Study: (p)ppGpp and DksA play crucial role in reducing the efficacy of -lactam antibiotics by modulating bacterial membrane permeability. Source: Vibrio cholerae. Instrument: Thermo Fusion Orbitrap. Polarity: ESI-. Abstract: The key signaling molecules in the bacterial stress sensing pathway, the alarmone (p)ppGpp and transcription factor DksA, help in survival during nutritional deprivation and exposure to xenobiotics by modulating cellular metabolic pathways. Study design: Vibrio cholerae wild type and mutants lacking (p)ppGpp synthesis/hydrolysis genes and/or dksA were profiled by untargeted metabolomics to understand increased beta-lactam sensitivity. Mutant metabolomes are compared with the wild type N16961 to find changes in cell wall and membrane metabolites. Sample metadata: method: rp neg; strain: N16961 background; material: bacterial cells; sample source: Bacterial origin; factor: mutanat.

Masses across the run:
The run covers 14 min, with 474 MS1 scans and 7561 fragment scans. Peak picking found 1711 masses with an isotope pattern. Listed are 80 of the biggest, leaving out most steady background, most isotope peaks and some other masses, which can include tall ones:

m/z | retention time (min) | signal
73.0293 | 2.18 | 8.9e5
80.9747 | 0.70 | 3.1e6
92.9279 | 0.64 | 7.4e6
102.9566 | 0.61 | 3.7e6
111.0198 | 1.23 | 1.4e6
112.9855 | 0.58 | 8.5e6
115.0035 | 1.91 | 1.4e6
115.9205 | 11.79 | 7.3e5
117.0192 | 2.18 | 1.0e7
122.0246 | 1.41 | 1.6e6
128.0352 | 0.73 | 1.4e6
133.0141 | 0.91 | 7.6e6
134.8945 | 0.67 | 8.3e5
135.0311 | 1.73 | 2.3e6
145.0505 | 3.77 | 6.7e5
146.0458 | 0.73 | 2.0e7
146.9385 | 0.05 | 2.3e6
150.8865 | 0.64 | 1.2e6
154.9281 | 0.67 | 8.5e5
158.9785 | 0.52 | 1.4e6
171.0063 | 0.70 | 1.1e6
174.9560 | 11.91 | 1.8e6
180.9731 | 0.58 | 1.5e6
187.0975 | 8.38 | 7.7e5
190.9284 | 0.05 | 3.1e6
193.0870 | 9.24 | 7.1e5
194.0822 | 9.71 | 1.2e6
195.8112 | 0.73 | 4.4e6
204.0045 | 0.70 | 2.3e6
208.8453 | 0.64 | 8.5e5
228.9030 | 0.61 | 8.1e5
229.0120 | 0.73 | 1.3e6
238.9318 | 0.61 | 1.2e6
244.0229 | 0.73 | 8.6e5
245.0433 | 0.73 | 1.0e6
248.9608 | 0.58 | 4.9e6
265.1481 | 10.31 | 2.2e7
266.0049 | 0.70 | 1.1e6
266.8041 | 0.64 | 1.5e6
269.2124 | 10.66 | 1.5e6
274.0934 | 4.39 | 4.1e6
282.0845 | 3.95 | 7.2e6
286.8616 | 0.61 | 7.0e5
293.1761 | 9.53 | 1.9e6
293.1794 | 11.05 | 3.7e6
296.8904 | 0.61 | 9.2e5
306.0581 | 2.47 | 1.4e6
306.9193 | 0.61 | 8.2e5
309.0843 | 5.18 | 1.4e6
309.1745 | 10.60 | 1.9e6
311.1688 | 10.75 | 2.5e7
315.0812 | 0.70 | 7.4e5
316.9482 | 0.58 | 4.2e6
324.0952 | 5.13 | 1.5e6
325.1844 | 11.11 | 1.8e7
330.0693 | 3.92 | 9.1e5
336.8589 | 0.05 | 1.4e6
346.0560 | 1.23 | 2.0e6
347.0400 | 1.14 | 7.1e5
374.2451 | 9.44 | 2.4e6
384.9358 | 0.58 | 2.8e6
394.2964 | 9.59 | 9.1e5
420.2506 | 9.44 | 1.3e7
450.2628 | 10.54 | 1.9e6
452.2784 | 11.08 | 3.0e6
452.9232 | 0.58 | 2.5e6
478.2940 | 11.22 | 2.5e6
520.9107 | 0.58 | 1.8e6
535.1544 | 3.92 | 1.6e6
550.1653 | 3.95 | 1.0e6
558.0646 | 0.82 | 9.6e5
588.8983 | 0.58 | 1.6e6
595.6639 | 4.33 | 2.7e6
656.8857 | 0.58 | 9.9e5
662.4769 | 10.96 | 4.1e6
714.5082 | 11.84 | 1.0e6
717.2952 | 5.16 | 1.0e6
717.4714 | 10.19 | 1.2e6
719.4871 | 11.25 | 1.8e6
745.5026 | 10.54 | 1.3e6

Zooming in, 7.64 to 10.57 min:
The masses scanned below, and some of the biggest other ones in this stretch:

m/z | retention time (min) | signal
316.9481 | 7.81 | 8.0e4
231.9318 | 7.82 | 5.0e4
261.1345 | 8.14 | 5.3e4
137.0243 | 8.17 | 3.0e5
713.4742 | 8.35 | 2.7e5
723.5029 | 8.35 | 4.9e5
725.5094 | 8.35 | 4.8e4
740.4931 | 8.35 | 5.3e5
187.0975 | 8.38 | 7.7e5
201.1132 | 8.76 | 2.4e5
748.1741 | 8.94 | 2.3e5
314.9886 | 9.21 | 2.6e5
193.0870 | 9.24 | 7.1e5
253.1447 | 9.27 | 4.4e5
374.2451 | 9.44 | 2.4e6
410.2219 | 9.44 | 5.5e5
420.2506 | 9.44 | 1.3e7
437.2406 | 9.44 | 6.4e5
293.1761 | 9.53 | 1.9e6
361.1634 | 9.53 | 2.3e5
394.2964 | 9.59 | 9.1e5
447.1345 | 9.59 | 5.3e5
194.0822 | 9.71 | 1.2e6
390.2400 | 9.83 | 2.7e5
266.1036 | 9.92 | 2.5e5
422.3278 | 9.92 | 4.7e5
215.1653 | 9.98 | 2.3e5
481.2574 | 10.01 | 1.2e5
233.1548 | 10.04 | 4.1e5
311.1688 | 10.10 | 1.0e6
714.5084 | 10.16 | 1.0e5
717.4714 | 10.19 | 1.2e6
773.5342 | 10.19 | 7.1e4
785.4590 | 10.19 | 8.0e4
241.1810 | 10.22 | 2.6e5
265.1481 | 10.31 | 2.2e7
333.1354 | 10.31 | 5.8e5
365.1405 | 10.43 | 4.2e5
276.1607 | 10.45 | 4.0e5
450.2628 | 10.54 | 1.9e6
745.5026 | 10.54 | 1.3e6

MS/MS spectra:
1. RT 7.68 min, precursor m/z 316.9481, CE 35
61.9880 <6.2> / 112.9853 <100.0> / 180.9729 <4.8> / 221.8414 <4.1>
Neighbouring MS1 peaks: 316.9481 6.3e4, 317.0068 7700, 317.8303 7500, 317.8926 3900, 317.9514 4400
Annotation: Reads as inorganic or metal-containing ion. Estimated probability 0.80.

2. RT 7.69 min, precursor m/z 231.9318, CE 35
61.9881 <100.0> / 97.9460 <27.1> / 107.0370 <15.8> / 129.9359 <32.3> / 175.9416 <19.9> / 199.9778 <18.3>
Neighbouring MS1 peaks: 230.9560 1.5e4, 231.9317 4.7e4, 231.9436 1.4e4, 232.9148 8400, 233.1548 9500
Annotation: Reads as inorganic or metal-containing ion. Estimated probability 0.80.

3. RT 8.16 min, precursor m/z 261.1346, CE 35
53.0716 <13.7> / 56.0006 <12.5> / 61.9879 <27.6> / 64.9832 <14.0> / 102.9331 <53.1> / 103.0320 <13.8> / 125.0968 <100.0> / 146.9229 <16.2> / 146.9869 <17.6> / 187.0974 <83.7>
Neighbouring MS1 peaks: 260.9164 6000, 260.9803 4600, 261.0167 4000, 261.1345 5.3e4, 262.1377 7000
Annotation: The ion is C12H21O6-. Estimated probability 1.00.
Fragment ions:
187.0974 = C9H15O4- (C3H6O2 lost)
125.0968 = C8H13O-

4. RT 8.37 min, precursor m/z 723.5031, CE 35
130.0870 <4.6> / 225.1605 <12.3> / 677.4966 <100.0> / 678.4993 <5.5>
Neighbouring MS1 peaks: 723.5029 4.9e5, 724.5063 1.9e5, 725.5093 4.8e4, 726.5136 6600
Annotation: Ion formula probably C37H67N6O8-. Estimated probability 0.73.
Fragment ions:
677.4966 = C36H65N6O6- (CH2O2 lost)
225.1605 = C12H21N2O2-
130.0870 = C6H12NO2-

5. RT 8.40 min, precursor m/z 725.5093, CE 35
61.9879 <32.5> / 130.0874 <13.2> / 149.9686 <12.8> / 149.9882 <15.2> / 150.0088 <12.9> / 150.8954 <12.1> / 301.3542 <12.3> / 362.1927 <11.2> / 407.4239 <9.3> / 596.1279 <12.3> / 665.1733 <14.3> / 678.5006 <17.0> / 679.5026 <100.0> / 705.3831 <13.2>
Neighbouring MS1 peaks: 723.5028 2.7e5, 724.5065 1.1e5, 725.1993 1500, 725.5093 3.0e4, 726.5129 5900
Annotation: Ion formula probably C37H67N6O8-. What was isolated is the M+2 isotope of that ion.

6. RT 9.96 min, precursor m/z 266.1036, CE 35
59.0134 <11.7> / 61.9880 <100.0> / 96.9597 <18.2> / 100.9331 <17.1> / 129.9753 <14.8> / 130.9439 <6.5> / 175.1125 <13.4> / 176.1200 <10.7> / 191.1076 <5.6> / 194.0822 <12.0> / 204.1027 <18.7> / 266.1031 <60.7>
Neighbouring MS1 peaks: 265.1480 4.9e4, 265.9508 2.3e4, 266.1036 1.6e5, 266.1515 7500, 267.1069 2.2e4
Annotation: Ion formula probably C13H16NO5-. Estimated probability 0.81.
Fragment ions:
266.1031 = C13H16NO5- precursor
204.1027 = C12H14NO2- (CH2O3 lost)
194.0822 = C10H12NO3- (C3H4O2 lost)
191.1076 = C12H15O2- (CHNO3 lost)
176.1200 = C12H16O-•
175.1125 = C12H15O- (CHNO4 lost)
59.0134 = C2H3O2-

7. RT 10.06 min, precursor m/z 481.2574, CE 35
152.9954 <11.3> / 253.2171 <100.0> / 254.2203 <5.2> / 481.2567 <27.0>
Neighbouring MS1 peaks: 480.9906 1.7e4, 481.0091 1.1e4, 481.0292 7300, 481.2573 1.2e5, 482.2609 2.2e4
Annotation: Lipid: LPG 16:1 (C22H43O9P, [M-H]-).
Fragment ions:
481.2567 = C22H42O9P- precursor
253.2171 = C16H29O2-
152.9954 = C3H6O5P-

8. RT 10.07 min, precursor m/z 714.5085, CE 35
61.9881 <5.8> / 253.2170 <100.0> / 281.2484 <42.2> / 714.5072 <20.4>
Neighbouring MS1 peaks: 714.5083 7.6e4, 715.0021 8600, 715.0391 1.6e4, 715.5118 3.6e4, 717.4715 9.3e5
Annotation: Level 3: PE 16:1_18:1 | C39H74NO8P | [M-H]-.
Fragment ions:
714.5072 = C39H73NO8P- precursor
281.2484 = C18H33O2-
253.2170 = C16H29O2-

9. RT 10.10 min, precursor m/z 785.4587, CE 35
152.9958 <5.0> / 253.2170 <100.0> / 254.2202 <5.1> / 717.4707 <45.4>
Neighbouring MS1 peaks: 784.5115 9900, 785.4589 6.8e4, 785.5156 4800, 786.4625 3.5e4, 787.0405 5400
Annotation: Ion formula probably C39H71NaO12P-.
Fragment ions:
717.4707 = C38H70O10P- (CHNaO2 lost)
253.2170 = C16H29O2-

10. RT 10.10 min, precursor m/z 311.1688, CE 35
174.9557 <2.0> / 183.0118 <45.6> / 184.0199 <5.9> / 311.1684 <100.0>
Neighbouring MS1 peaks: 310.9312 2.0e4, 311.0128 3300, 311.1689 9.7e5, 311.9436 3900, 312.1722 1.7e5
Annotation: Likely formula C17H28O3S ([M-H]-, ion C17H27O3S-). Estimated probability 0.99.
Structure candidates for C17H28O3S [M-H]-, most likely first:
4-undecan-3-ylbenzenesulfonic acid, CCCCCCCCC(CC)c1ccc(S(=O)(=O)O)cc1, p=0.13
4-undecan-6-ylbenzenesulfonic acid, CCCCCC(CCCCC)c1ccc(S(=O)(=O)O)cc1, p=0.11
C11-LAS, CCCCCCC(CCCC)c1ccc(S(=O)(=O)O)cc1, p=0.07
4-undecan-2-ylbenzenesulfonic acid, CCCCCCCCCC(C)c1ccc(S(=O)(=O)O)cc1, p=0.07
other, p=0.62
Fragment ions:
311.1684 = C17H27O3S- precursor
184.0199 = C8H8O3S-•
183.0118 = C8H7O3S-

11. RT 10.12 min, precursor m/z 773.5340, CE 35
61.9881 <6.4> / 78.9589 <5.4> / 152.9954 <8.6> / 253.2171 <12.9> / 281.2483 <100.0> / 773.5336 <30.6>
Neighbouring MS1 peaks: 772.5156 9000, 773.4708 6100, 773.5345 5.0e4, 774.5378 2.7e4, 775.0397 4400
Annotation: Fragments are those of a phosphatidylglycerol (or its isomer BMP). Mass fits PG 18:1_18:1, C42H79O10P, as [M-H]-.
Fragment ions:
773.5336 = C42H78O10P- precursor
281.2483 = C18H33O2-
253.2171 = C16H29O2-
152.9954 = C3H6O5P-
78.9589 = O3P-

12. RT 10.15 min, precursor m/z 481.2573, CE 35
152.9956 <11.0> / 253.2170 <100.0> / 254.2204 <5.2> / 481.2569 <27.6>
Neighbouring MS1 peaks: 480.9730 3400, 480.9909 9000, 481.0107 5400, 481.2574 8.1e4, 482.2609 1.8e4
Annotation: Level 3: LPG 16:1 | C22H43O9P | [M-H]-.
Fragment ions:
481.2569 = C22H42O9P- precursor
253.2170 = C16H29O2-
152.9956 = C3H6O5P-

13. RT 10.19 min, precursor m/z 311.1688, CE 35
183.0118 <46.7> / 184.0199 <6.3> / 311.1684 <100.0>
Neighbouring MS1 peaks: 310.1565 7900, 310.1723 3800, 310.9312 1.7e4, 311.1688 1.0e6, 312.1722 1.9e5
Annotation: Likely formula C17H28O3S ([M-H]-, ion C17H27O3S-). Estimated probability 0.99.
Structure candidates for C17H28O3S [M-H]-, most likely first:
4-undecan-3-ylbenzenesulfonic acid, CCCCCCCCC(CC)c1ccc(S(=O)(=O)O)cc1, p=0.13
4-undecan-6-ylbenzenesulfonic acid, CCCCCC(CCCCC)c1ccc(S(=O)(=O)O)cc1, p=0.11
C11-LAS, CCCCCCC(CCCC)c1ccc(S(=O)(=O)O)cc1, p=0.07
4-undecan-2-ylbenzenesulfonic acid, CCCCCCCCCC(C)c1ccc(S(=O)(=O)O)cc1, p=0.07
other, p=0.62
Fragment ions:
311.1684 = C17H27O3S- precursor
184.0199 = C8H8O3S-•
183.0118 = C8H7O3S-

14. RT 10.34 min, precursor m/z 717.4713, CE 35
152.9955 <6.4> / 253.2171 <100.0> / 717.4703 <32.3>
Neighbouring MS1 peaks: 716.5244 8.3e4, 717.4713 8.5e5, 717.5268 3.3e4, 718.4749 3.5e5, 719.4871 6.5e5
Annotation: Level 3: PG 16:1_16:1 | C38H71O10P | [M-H]-.
Fragment ions:
717.4703 = C38H70O10P- precursor
253.2171 = C16H29O2-
152.9955 = C3H6O5P-

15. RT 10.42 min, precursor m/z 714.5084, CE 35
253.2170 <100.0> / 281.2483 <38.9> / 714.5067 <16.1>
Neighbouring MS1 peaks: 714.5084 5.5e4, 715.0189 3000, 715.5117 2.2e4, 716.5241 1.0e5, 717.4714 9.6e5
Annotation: Level 3: PE 16:1_18:1 | C39H74NO8P | [M-H]-.
Fragment ions:
714.5067 = C39H73NO8P- precursor
281.2483 = C18H33O2-
253.2170 = C16H29O2-

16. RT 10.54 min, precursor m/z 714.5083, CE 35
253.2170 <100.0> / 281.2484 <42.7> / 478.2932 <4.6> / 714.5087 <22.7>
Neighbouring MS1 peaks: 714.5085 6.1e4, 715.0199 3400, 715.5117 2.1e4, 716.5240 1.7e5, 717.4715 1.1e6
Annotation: phosphatidylethanolamine; PE 16:1_18:1; C39H74NO8P; [M-H]-.
Fragment ions:
714.5087 = C39H73NO8P- precursor
478.2932 = C23H45NO7P-
281.2484 = C18H33O2-
253.2170 = C16H29O2-

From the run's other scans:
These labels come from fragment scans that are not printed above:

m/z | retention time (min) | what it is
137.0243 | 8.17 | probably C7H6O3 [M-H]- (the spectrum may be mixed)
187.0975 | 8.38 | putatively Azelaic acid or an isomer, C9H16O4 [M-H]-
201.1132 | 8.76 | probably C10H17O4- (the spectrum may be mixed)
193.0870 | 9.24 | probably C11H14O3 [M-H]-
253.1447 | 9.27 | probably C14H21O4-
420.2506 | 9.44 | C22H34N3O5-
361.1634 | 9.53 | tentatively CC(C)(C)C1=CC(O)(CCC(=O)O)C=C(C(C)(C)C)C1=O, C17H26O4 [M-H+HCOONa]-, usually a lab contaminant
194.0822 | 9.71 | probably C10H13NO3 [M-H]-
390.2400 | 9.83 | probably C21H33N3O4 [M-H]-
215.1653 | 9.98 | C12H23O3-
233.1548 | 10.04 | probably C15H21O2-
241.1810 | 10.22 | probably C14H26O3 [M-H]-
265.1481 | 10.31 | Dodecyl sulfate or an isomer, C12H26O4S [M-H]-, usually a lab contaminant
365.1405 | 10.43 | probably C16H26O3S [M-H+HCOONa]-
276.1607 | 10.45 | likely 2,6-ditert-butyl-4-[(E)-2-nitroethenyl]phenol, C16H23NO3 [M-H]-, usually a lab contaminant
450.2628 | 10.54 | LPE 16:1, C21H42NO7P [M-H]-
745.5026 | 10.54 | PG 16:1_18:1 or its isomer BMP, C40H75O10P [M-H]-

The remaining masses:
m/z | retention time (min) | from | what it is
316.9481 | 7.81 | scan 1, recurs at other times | probably an inorganic or metal-containing ion (perhaps background, or a peak's tail)
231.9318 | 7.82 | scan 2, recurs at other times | probably an inorganic or metal-containing ion (perhaps background, or a peak's tail)
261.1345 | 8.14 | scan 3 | C12H21O6-
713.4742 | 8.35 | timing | probably [M+Cl]- of the molecule that gives 723.5029 (tentatively C36H66N6O6)
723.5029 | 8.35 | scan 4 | tentatively C37H67N6O8-, which with 713.4742 and 740.4931 fits [M+HCOO]- of C36H66N6O6
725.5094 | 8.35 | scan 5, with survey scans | probably an isotope peak of 723.5029
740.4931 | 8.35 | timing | probably [M+NO3]- of the molecule that gives 723.5029 (tentatively C36H66N6O6)
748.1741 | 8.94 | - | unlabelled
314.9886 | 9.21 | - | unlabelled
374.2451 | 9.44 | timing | probably [M-H]- of the molecule that gives 420.2506 (C21H33N3O3)
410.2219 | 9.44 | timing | probably [M+Cl]- of the molecule that gives 420.2506 (C21H33N3O3)
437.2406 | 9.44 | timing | probably [M+NO3]- of the molecule that gives 420.2506 (C21H33N3O3)
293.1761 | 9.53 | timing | probably [M-H]- of the molecule that gives 361.1634 (tentatively CC(C)(C)C1=CC(O)(CCC(=O)O)C=C(C(C)(C)C)C1=O), usually a lab contaminant
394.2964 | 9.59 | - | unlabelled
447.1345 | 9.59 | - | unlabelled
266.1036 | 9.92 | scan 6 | tentatively C13H16NO5-
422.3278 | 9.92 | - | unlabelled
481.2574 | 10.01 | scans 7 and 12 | LPG 16:1, C22H43O9P [M-H]-
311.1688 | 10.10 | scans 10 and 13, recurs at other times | probably C17H28O3S [M-H]- (perhaps background, or a peak's tail)
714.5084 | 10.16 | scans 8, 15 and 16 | PE 16:1_18:1, C39H74NO8P [M-H]-
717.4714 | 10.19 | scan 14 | PG 16:1_16:1 or its isomer BMP, C38H71O10P [M-H]-
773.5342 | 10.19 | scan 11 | PG 18:1_18:1 or its isomer BMP, C42H79O10P [M-H]-
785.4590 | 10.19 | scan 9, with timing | probably [M-H+HCOONa]- of the molecule that gives 717.4714 (PG 16:1_16:1 or its isomer BMP)
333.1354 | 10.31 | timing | probably [M-H+HCOONa]- of the molecule that gives 265.1481 (Dodecyl sulfate or an isomer), usually a lab contaminant

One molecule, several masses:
- At 8.35 min, 3 masses probably come from one molecule, C36H66N6O6: 723.5029 [M+HCOO]-, 713.4742 [M+Cl]- and 740.4931 [M+NO3]-.
- At 9.44 min, 4 masses probably come from one molecule, C21H33N3O3: 420.2506 [M+HCOO]-, 374.2451 [M-H]-, 410.2219 [M+Cl]- and 437.2406 [M+NO3]-.
- At 9.53 min, 2 masses probably come from one molecule, tentatively CC(C)(C)C1=CC(O)(CCC(=O)O)C=C(C(C)(C)C)C1=O (C17H26O4), usually a lab contaminant: 361.1634 [M-H+HCOONa]- and 293.1761 [M-H]-.
- At 10.19 min, 2 masses probably come from one molecule, PG 16:1_16:1 or its isomer BMP (C38H71O10P): 717.4714 [M-H]- and 785.4590 [M-H+HCOONa]-.
- At 10.31 min, 2 masses probably come from one molecule, Dodecyl sulfate or an isomer (C12H26O4S), usually a lab contaminant: 265.1481 [M-H]- and 333.1354 [M-H+HCOONa]-.